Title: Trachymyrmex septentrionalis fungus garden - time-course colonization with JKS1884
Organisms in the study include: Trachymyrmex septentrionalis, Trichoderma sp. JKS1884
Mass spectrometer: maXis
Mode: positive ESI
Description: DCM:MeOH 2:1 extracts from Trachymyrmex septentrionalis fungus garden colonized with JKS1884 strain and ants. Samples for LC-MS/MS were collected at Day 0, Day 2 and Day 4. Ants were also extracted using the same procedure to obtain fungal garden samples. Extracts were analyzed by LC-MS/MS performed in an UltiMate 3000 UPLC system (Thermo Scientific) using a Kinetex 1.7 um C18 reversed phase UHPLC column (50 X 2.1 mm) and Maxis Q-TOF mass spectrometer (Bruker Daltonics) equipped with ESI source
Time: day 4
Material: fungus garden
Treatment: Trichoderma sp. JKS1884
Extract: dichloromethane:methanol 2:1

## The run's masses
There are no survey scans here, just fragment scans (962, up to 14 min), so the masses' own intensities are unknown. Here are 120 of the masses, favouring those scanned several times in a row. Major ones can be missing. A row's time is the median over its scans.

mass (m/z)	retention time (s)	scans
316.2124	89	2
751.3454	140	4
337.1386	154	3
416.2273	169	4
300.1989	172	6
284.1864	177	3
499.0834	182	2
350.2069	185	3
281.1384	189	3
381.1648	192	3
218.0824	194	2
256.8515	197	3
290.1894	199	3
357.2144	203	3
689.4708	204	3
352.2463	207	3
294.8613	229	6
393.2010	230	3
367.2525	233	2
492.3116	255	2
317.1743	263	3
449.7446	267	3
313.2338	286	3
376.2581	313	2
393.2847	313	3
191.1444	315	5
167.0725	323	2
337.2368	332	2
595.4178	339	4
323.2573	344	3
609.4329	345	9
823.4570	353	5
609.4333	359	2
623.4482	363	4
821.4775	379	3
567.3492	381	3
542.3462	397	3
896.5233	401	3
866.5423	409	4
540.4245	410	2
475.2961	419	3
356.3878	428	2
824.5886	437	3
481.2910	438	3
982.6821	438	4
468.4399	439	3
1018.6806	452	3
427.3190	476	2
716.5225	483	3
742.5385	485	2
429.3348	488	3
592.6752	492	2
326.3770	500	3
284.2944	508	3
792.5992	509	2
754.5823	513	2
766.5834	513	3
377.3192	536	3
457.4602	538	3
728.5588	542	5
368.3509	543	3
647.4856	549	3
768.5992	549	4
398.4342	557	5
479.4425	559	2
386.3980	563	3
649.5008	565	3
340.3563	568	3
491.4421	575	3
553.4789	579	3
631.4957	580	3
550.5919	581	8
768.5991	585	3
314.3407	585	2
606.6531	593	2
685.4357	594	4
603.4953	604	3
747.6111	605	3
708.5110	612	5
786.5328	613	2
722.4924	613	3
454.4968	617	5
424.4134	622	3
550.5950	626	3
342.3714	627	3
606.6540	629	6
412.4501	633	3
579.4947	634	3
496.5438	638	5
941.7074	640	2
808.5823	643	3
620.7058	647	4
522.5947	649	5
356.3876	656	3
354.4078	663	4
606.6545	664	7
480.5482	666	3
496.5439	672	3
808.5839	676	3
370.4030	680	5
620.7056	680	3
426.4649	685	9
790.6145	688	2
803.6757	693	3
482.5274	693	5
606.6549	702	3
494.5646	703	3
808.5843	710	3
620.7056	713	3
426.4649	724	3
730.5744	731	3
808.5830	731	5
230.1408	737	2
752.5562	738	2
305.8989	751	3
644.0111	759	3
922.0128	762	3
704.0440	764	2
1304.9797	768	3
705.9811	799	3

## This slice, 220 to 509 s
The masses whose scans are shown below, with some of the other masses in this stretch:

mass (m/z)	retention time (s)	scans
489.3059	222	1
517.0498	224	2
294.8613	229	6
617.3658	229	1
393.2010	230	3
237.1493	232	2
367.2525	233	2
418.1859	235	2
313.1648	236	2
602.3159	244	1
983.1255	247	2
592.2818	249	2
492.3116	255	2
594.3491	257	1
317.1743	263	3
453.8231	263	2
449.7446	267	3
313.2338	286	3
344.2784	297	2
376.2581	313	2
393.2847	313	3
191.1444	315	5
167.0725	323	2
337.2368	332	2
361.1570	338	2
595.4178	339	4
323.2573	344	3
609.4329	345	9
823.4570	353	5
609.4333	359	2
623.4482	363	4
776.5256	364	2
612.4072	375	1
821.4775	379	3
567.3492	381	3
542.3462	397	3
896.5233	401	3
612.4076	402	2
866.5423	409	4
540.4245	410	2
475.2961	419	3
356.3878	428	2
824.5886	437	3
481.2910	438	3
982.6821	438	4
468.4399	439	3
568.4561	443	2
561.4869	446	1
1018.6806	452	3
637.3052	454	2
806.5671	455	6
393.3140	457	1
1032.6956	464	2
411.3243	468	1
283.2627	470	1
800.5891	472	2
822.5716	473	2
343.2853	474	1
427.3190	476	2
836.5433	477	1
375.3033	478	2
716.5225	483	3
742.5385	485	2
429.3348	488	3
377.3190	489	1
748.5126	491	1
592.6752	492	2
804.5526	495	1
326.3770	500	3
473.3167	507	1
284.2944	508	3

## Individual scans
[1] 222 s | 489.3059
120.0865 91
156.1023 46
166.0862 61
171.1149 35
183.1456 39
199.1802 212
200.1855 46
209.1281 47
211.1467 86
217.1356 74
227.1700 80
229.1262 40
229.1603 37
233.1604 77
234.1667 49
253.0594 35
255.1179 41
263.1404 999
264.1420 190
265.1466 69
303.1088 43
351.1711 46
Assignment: Likely formula C26H40N4O5 ([M+H]+, ion C26H41N4O5+). Class: Polypeptides.
Peak assignments: 156.1023 C8H14NO2+; 166.0862 C9H12NO2+; 199.1802 C11H23N2O+; 209.1281 C11H17N2O2+; 217.1356 C13H17N2O+; 255.1179 C20H15+; 263.1404 C14H19N2O3+; 303.1088 C14H15N4O4+ (C12H26O lost)
Chance of each structure for C26H40N4O5 [M+H]+: CCC(C)C(NC(=O)C(N)CC(C)C)C(=O)N1CCCC1C(=O)NC(Cc1ccccc1)C(=O)O (in silico) 6%; CCC(C)C(N)C(=O)NC(C(=O)N1CCCC1C(=O)NC(Cc1ccccc1)C(=O)O)C(C)CC (in silico) 4%; CC(C)CC(N)C(=O)NC(CC(C)C)C(=O)N1CCCC1C(=O)NC(Cc1ccccc1)C(=O)O (in silico) 4%; CCC(C)C(N)C(=O)NC(CC(C)C)C(=O)N1CCCC1C(=O)NC(Cc1ccccc1)C(=O)O (in silico) 4%; something else 82%

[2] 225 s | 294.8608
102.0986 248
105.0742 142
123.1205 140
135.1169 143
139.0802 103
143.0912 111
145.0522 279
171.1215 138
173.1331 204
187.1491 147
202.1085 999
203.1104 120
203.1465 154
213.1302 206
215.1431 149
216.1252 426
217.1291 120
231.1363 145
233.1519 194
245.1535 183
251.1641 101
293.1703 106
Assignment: Unassigned.

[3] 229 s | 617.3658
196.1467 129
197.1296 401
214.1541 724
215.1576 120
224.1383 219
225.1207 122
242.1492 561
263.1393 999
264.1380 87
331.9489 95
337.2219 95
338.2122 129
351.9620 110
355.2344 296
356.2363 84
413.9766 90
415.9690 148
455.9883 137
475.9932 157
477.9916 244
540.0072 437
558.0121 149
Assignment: Likely formula C31H48N6O7 ([M+H]+, ion C31H49N6O7+). Class: Polypeptides.
Peak assignments: 197.1296 C10H17N2O2+; 225.1207 C6H17N4O5+; 242.1492 C9H18N6O2+•; 263.1393 C14H19N2O3+; 338.2122 C22H28NO2+; 355.2344 C17H31N4O4+

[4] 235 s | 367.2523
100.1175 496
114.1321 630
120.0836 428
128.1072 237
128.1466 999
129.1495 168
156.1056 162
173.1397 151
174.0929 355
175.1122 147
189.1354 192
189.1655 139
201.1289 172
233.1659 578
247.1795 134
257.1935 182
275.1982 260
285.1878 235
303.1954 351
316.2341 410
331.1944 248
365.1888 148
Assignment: By mass alone: 173.1397 C7H17N4O+.

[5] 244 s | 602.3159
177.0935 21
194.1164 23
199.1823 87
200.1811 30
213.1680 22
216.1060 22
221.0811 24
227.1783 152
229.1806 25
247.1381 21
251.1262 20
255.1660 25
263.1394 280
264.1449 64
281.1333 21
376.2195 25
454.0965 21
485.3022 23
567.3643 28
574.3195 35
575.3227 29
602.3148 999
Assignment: Likely formula C28H45N5O8 ([M+Na]+, ion C28H45N5NaO8+). Class: Peptidomimetics. This ion alone may not settle the call.
Peak assignments: 194.1164 C9H17NNaO2+; 199.1823 C11H23N2O+; 247.1381 C7H20N4NaO4+; 255.1660 C8H23N4O5+; 602.3148 C28H45N5NaO8+ (precursor)

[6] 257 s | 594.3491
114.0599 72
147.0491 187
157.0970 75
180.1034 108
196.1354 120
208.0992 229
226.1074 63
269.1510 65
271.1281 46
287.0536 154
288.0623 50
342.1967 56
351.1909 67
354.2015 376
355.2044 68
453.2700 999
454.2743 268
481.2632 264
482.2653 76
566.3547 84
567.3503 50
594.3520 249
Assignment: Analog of Destruxin E2 (CC(C)C1NC(=O)C2CCCN2C(=O)C(CC2CO2)OC(=O)CCNC(=O)C(C)N(C)C(=O)C(C(C)C)N(C)C1=O); mass difference +14.0157, +CH2. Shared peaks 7, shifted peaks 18. Formula C29H47N5O8, [M+H]+. Suggests one more CH2 (methylated form or homolog). The scaffold is a hypothesis.
Peak assignments: 180.1034 C10H14NO2+; 196.1354 C11H18NO2+; 208.0992 C11H14NO3+; 269.1510 C13H21N2O4+; 453.2700 C22H37N4O6+ (C7H11NO2 lost); 566.3547 C28H48N5O7+ (CO lost); 594.3520 C29H48N5O8+ (precursor)

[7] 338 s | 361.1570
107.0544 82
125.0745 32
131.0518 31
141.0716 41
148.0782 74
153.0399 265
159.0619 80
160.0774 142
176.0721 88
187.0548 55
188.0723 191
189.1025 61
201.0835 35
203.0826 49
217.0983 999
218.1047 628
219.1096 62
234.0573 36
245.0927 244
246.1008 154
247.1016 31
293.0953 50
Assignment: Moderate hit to Fusaperazine E, CSC1C(=O)N(C)C(=Cc2ccc(OCC=C(C)C)cc2)C(=O)N1C; C19H24N2O3S as [M+H]+. The formula is firmer than the structure. Belongs to Organic acids and derivatives / Carboxylic acids and derivatives.
Peak assignments: 141.0716 C11H9+; 160.0774 C10H10NO+; 176.0721 C10H10NO2+ (C9H15NOS lost); 188.0723 C11H10NO2+ (C8H15NOS lost); 189.1025 C11H13N2O+ (C8H12O2S lost); 217.0983 C12H13N2O2+ (C7H12OS lost); 218.1047 C12H14N2O2+•; 245.0927 C13H13N2O3+ (C6H12S lost); 246.1008 C13H14N2O3+•

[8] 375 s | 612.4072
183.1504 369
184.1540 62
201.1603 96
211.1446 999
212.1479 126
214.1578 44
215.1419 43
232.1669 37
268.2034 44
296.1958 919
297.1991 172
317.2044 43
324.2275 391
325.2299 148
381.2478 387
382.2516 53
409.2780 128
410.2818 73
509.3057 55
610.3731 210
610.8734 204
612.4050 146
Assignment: The ion is C29H54N7O7+.
Peak assignments: 183.1504 C10H19N2O+; 201.1603 C10H21N2O2+; 211.1446 C11H19N2O2+; 268.2034 C14H26N3O2+; 317.2044 C22H25N2+; 381.2478 C14H33N6O6+; 612.4050 C29H54N7O7+ (precursor)

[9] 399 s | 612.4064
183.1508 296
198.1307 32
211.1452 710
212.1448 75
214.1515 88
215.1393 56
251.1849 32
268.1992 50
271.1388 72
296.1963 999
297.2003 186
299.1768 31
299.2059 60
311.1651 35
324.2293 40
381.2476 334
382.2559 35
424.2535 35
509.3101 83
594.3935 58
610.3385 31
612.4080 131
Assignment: The ion is C29H54N7O7+.
Peak assignments: 183.1508 C10H19N2O+; 211.1452 C11H19N2O2+; 212.1448 C15H18N+; 215.1393 C10H19N2O3+; 268.1992 C9H26N5O4+; 381.2476 C14H33N6O6+; 509.3101 C24H41N6O6+ (C5H13NO lost); 612.4080 C29H54N7O7+ (precursor)

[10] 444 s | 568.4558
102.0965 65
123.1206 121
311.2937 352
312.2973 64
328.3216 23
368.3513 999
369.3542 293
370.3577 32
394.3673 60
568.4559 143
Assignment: Best ion formula, uncertain: C33H62NO6+. This scan alone may not settle the call.

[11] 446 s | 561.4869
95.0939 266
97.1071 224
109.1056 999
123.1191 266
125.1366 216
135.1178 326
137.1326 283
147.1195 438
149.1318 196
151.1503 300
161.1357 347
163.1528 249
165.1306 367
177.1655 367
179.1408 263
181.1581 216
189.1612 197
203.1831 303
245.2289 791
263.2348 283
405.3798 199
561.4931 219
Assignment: The ion is C36H65O4+. Much of the strong signal is not assigned to this ion.

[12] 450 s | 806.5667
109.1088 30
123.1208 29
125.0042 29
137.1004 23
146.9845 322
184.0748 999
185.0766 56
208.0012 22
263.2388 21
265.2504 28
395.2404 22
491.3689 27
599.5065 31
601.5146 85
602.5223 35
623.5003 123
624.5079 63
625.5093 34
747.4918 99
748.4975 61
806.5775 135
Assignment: Likely formula C46H80NO8P ([M+H]+, ion C46H81NO8P+). Class: Glycerophospholipids.
Peak assignments: 146.9845 C4H4O4P+; 184.0748 C5H15NO4P+; 748.4975 C42H71NO8P+ (C4H10 lost); 806.5775 C46H81NO8P+ (precursor)

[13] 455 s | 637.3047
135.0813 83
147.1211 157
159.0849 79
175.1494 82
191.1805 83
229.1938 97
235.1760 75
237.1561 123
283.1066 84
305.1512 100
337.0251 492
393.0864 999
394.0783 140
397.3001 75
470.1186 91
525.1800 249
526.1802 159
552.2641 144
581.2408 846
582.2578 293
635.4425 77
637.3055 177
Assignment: Best ion formula, uncertain: C33H51O8P2+. This ion alone may not settle the call.

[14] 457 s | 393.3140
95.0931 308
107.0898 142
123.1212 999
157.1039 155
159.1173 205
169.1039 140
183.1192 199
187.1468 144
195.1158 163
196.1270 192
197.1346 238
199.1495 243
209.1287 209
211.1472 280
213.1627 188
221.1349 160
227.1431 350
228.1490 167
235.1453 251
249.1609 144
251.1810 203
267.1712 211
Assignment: Best ion formula, uncertain: C28H41O+. Much of the strong signal is not assigned to this ion.

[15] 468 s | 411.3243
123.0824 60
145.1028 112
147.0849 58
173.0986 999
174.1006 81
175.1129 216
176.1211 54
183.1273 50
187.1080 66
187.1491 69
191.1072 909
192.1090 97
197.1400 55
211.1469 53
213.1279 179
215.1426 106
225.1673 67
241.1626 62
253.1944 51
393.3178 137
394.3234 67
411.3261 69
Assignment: The ion is C28H43O2+. This scan alone may not settle the call.
Peak assignments: 145.1028 C11H13+; 175.1129 C12H15O+; 187.1491 C14H19+; 191.1072 C12H15O2+; 213.1279 C15H17O+ (C13H26O lost); 393.3178 C28H41O+ (H2O lost); 411.3261 C28H43O2+ (precursor)

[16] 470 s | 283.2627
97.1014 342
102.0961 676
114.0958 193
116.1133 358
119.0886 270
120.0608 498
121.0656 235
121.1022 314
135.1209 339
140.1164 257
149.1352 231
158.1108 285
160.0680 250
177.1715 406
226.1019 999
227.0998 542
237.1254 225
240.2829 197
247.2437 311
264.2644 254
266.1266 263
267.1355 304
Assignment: Best ion formula, uncertain: C18H35O2+. Much of the strong signal is not assigned to this ion.

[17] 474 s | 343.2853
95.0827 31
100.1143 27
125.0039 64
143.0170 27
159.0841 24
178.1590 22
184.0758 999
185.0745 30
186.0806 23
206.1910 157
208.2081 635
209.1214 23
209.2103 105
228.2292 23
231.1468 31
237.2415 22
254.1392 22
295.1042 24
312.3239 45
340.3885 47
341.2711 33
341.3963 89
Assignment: Ranked ion formulas (unconfirmed): C21H35N4+, score 0.09.

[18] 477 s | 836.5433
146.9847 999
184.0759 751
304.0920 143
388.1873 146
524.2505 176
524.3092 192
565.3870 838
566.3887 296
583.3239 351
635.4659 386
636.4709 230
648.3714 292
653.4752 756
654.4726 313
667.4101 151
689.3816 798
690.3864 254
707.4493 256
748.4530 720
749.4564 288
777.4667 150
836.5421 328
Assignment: A weak lead: PC 36:4;O2, C44H80NO10P, [M+Na]+.
Peak assignments: 146.9847 C4H4O4P+; 184.0759 C12H10NO+; 388.1873 C16H32NNaO6P+; 583.3239 C28H51NNaO8P+•; 748.4530 C39H68NNaO9P+ (C5H12O lost); 777.4667 C41H71NaO10P+ (C3H9N lost); 836.5421 C44H80NNaO10P+ (precursor)

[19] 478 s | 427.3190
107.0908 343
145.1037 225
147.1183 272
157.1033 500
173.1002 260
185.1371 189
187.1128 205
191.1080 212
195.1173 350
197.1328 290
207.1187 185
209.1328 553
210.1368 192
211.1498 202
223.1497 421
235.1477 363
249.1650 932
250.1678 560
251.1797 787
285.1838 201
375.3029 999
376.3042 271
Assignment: The ion is C28H43O3+. This scan alone may not settle the call. Much of the strong signal is not assigned to this ion.

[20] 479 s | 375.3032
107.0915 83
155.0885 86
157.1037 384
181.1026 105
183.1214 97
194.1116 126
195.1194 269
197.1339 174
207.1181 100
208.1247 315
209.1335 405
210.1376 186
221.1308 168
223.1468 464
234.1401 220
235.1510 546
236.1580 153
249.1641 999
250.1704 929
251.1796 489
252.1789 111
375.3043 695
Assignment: Best ion formula, uncertain: C28H39+. This ion alone may not settle the call.
Peak assignments: 181.1026 C14H13+ (C14H26 lost); 197.1339 C15H17+ (C13H22 lost); 207.1181 C16H15+ (C12H24 lost); 208.1247 C16H16+•; 209.1335 C16H17+ (C12H22 lost); 234.1401 C18H18+•; 235.1510 C18H19+ (C10H20 lost); 236.1580 C18H20+•; 249.1641 C19H21+ (C9H18 lost); 251.1796 C19H23+ (C9H16 lost); 375.3043 C28H39+ (precursor)

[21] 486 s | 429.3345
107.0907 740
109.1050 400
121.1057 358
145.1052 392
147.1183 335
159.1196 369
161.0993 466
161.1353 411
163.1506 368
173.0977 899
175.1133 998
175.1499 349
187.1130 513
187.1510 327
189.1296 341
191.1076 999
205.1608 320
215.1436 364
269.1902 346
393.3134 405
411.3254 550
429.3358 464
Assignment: Likely formula C28H44O3 ([M+H]+, ion C28H45O3+).

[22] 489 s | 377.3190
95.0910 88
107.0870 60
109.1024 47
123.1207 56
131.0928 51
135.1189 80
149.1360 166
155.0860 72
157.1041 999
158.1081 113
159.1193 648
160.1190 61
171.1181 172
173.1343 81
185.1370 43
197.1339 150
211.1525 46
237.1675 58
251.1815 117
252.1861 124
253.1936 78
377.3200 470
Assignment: The ion is C28H41+. This scan alone may not settle the call. Much of the strong signal is not assigned to this ion.

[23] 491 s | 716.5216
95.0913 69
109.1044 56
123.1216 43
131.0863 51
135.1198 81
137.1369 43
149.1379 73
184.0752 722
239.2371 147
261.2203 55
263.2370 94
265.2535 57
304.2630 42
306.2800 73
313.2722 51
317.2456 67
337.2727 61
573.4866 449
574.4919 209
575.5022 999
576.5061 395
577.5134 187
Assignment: The ion is C39H75NO8P+. Class: Glycerophospholipids. This scan alone may not settle the call.
Peak assignments: 131.0863 C10H11+; 184.0752 C5H15NO4P+; 239.2371 C16H31O+; 263.2370 C18H31O+; 265.2535 C18H33O+; 306.2800 C20H36NO+

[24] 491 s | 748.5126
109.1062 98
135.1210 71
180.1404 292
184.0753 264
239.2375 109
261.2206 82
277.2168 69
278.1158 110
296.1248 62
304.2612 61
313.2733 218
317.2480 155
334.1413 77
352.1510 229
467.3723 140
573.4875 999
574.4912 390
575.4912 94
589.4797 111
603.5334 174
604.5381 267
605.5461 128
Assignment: Best ion formula, uncertain: C39H75NO10P+.
Peak assignments: 180.1404 C11H18NO+; 184.0753 C5H15NO4P+; 239.2375 C16H31O+; 277.2168 C18H29O2+; 278.1158 C11H21NO5P+; 313.2733 C19H37O3+; 317.2480 C21H33O2+; 334.1413 C14H25NO6P+; 573.4875 C37H65O4+; 589.4797 C37H66O3P+

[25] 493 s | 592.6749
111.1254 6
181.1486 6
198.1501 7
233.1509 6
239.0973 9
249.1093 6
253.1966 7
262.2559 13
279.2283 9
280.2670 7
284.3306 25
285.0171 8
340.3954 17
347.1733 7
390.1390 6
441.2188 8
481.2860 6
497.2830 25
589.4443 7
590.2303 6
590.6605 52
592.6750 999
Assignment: Best ion formula, uncertain: C41H86N+.

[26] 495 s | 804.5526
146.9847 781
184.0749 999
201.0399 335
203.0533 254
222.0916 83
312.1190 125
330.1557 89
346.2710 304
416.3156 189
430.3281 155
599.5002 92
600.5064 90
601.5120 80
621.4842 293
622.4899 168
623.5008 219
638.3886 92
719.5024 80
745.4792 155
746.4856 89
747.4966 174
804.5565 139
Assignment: Likely formula C46H78NO8P ([M+H]+, ion C46H79NO8P+). Class: Glycerophospholipids.
Peak assignments: 146.9847 C4H4O4P+; 184.0749 C5H15NO4P+; 638.3886 C34H57NO8P+ (C12H22 lost); 719.5024 C42H72O7P+ (C4H7NO lost); 745.4792 C43H70O8P+ (C3H9N lost); 747.4966 C43H72O8P+ (C3H7N lost); 804.5565 C46H79NO8P+ (precursor)

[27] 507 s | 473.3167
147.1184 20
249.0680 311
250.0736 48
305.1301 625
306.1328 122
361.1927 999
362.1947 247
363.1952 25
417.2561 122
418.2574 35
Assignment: Likely formula C29H45O3P ([M+H]+, ion C29H46O3P+). Class: Benzene and substituted derivatives.
Peak assignments: 249.0680 C13H14O3P+; 305.1301 C17H22O3P+ (C12H24 lost); 361.1927 C21H30O3P+ (C8H16 lost); 417.2561 C25H38O3P+ (C4H8 lost)
Chance of each structure for C29H45O3P [M+H]+: CC(C)(C)c1ccc(OP(C)(=O)Oc2ccc(C(C)(C)C)cc2C(C)(C)C)c(C(C)(C)C)c1 25%; bis(2,4-ditert-butylphenyl) methyl phosphite, COP(Oc1ccc(C(C)(C)C)cc1C(C)(C)C)Oc1ccc(C(C)(C)C)cc1C(C)(C)C 14%; Cc1cc(C(C)(C)C)c(OP(O)Oc2ccc(C(C)(C)C)cc2C(C)(C)C)c(C(C)(C)C)c1 11%; something else 50%

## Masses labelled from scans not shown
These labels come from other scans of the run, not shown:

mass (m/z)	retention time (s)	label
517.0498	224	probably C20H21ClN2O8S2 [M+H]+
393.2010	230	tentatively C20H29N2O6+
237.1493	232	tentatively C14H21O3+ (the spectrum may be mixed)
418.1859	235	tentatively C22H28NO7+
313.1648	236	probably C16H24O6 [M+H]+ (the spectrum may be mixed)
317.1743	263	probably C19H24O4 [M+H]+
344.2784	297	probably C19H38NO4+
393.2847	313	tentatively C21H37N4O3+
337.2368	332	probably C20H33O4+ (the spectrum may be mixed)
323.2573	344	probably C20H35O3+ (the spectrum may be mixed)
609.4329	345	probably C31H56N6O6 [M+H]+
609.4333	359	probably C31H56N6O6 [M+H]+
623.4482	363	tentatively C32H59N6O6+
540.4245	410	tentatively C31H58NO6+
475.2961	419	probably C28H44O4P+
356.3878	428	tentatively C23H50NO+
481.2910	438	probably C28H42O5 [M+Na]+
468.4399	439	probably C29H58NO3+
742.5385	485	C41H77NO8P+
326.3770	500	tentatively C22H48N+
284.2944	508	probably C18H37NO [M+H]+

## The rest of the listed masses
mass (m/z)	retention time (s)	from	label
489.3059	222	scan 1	probably C26H40N4O5 [M+H]+
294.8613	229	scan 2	unknown
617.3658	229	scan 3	probably C31H48N6O7 [M+H]+
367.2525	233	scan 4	unknown
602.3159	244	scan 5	probably C28H45N5O8 [M+Na]+
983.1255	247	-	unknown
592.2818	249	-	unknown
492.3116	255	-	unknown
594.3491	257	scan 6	probably C29H47N5O8 [M+H]+
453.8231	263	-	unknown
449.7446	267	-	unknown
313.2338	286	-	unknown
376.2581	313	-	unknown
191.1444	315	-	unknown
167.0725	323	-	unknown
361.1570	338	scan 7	tentatively Fusaperazine E or an isomer, C19H24N2O3S [M+H]+
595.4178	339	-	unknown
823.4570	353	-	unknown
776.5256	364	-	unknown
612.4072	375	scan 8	C29H54N7O7+
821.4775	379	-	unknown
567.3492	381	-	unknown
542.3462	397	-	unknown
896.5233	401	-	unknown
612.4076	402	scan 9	C29H54N7O7+
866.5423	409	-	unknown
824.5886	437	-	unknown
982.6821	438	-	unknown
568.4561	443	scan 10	tentatively C33H62NO6+
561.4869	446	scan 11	probably C36H65O4+ (the spectrum may be mixed)
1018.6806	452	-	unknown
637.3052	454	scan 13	tentatively C33H51O8P2+
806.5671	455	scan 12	probably C46H80NO8P [M+H]+
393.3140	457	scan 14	tentatively C28H41O+ (the spectrum may be mixed)
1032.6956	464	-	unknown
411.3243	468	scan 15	probably C28H43O2+
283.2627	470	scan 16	tentatively C18H35O2+ (the spectrum may be mixed)
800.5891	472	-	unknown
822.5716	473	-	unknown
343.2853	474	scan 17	unknown
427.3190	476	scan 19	probably C28H43O3+ (the spectrum may be mixed)
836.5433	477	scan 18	tentatively PC 36:4;O2, C44H80NO10P [M+Na]+
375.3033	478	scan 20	tentatively C28H39+
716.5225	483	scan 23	probably C39H75NO8P+
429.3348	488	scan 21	probably C28H44O3 [M+H]+
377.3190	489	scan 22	probably C28H41+ (the spectrum may be mixed)
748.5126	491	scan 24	tentatively C39H75NO10P+
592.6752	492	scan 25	tentatively C41H86N+
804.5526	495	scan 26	probably C46H78NO8P [M+H]+
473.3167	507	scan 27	probably C29H45O3P [M+H]+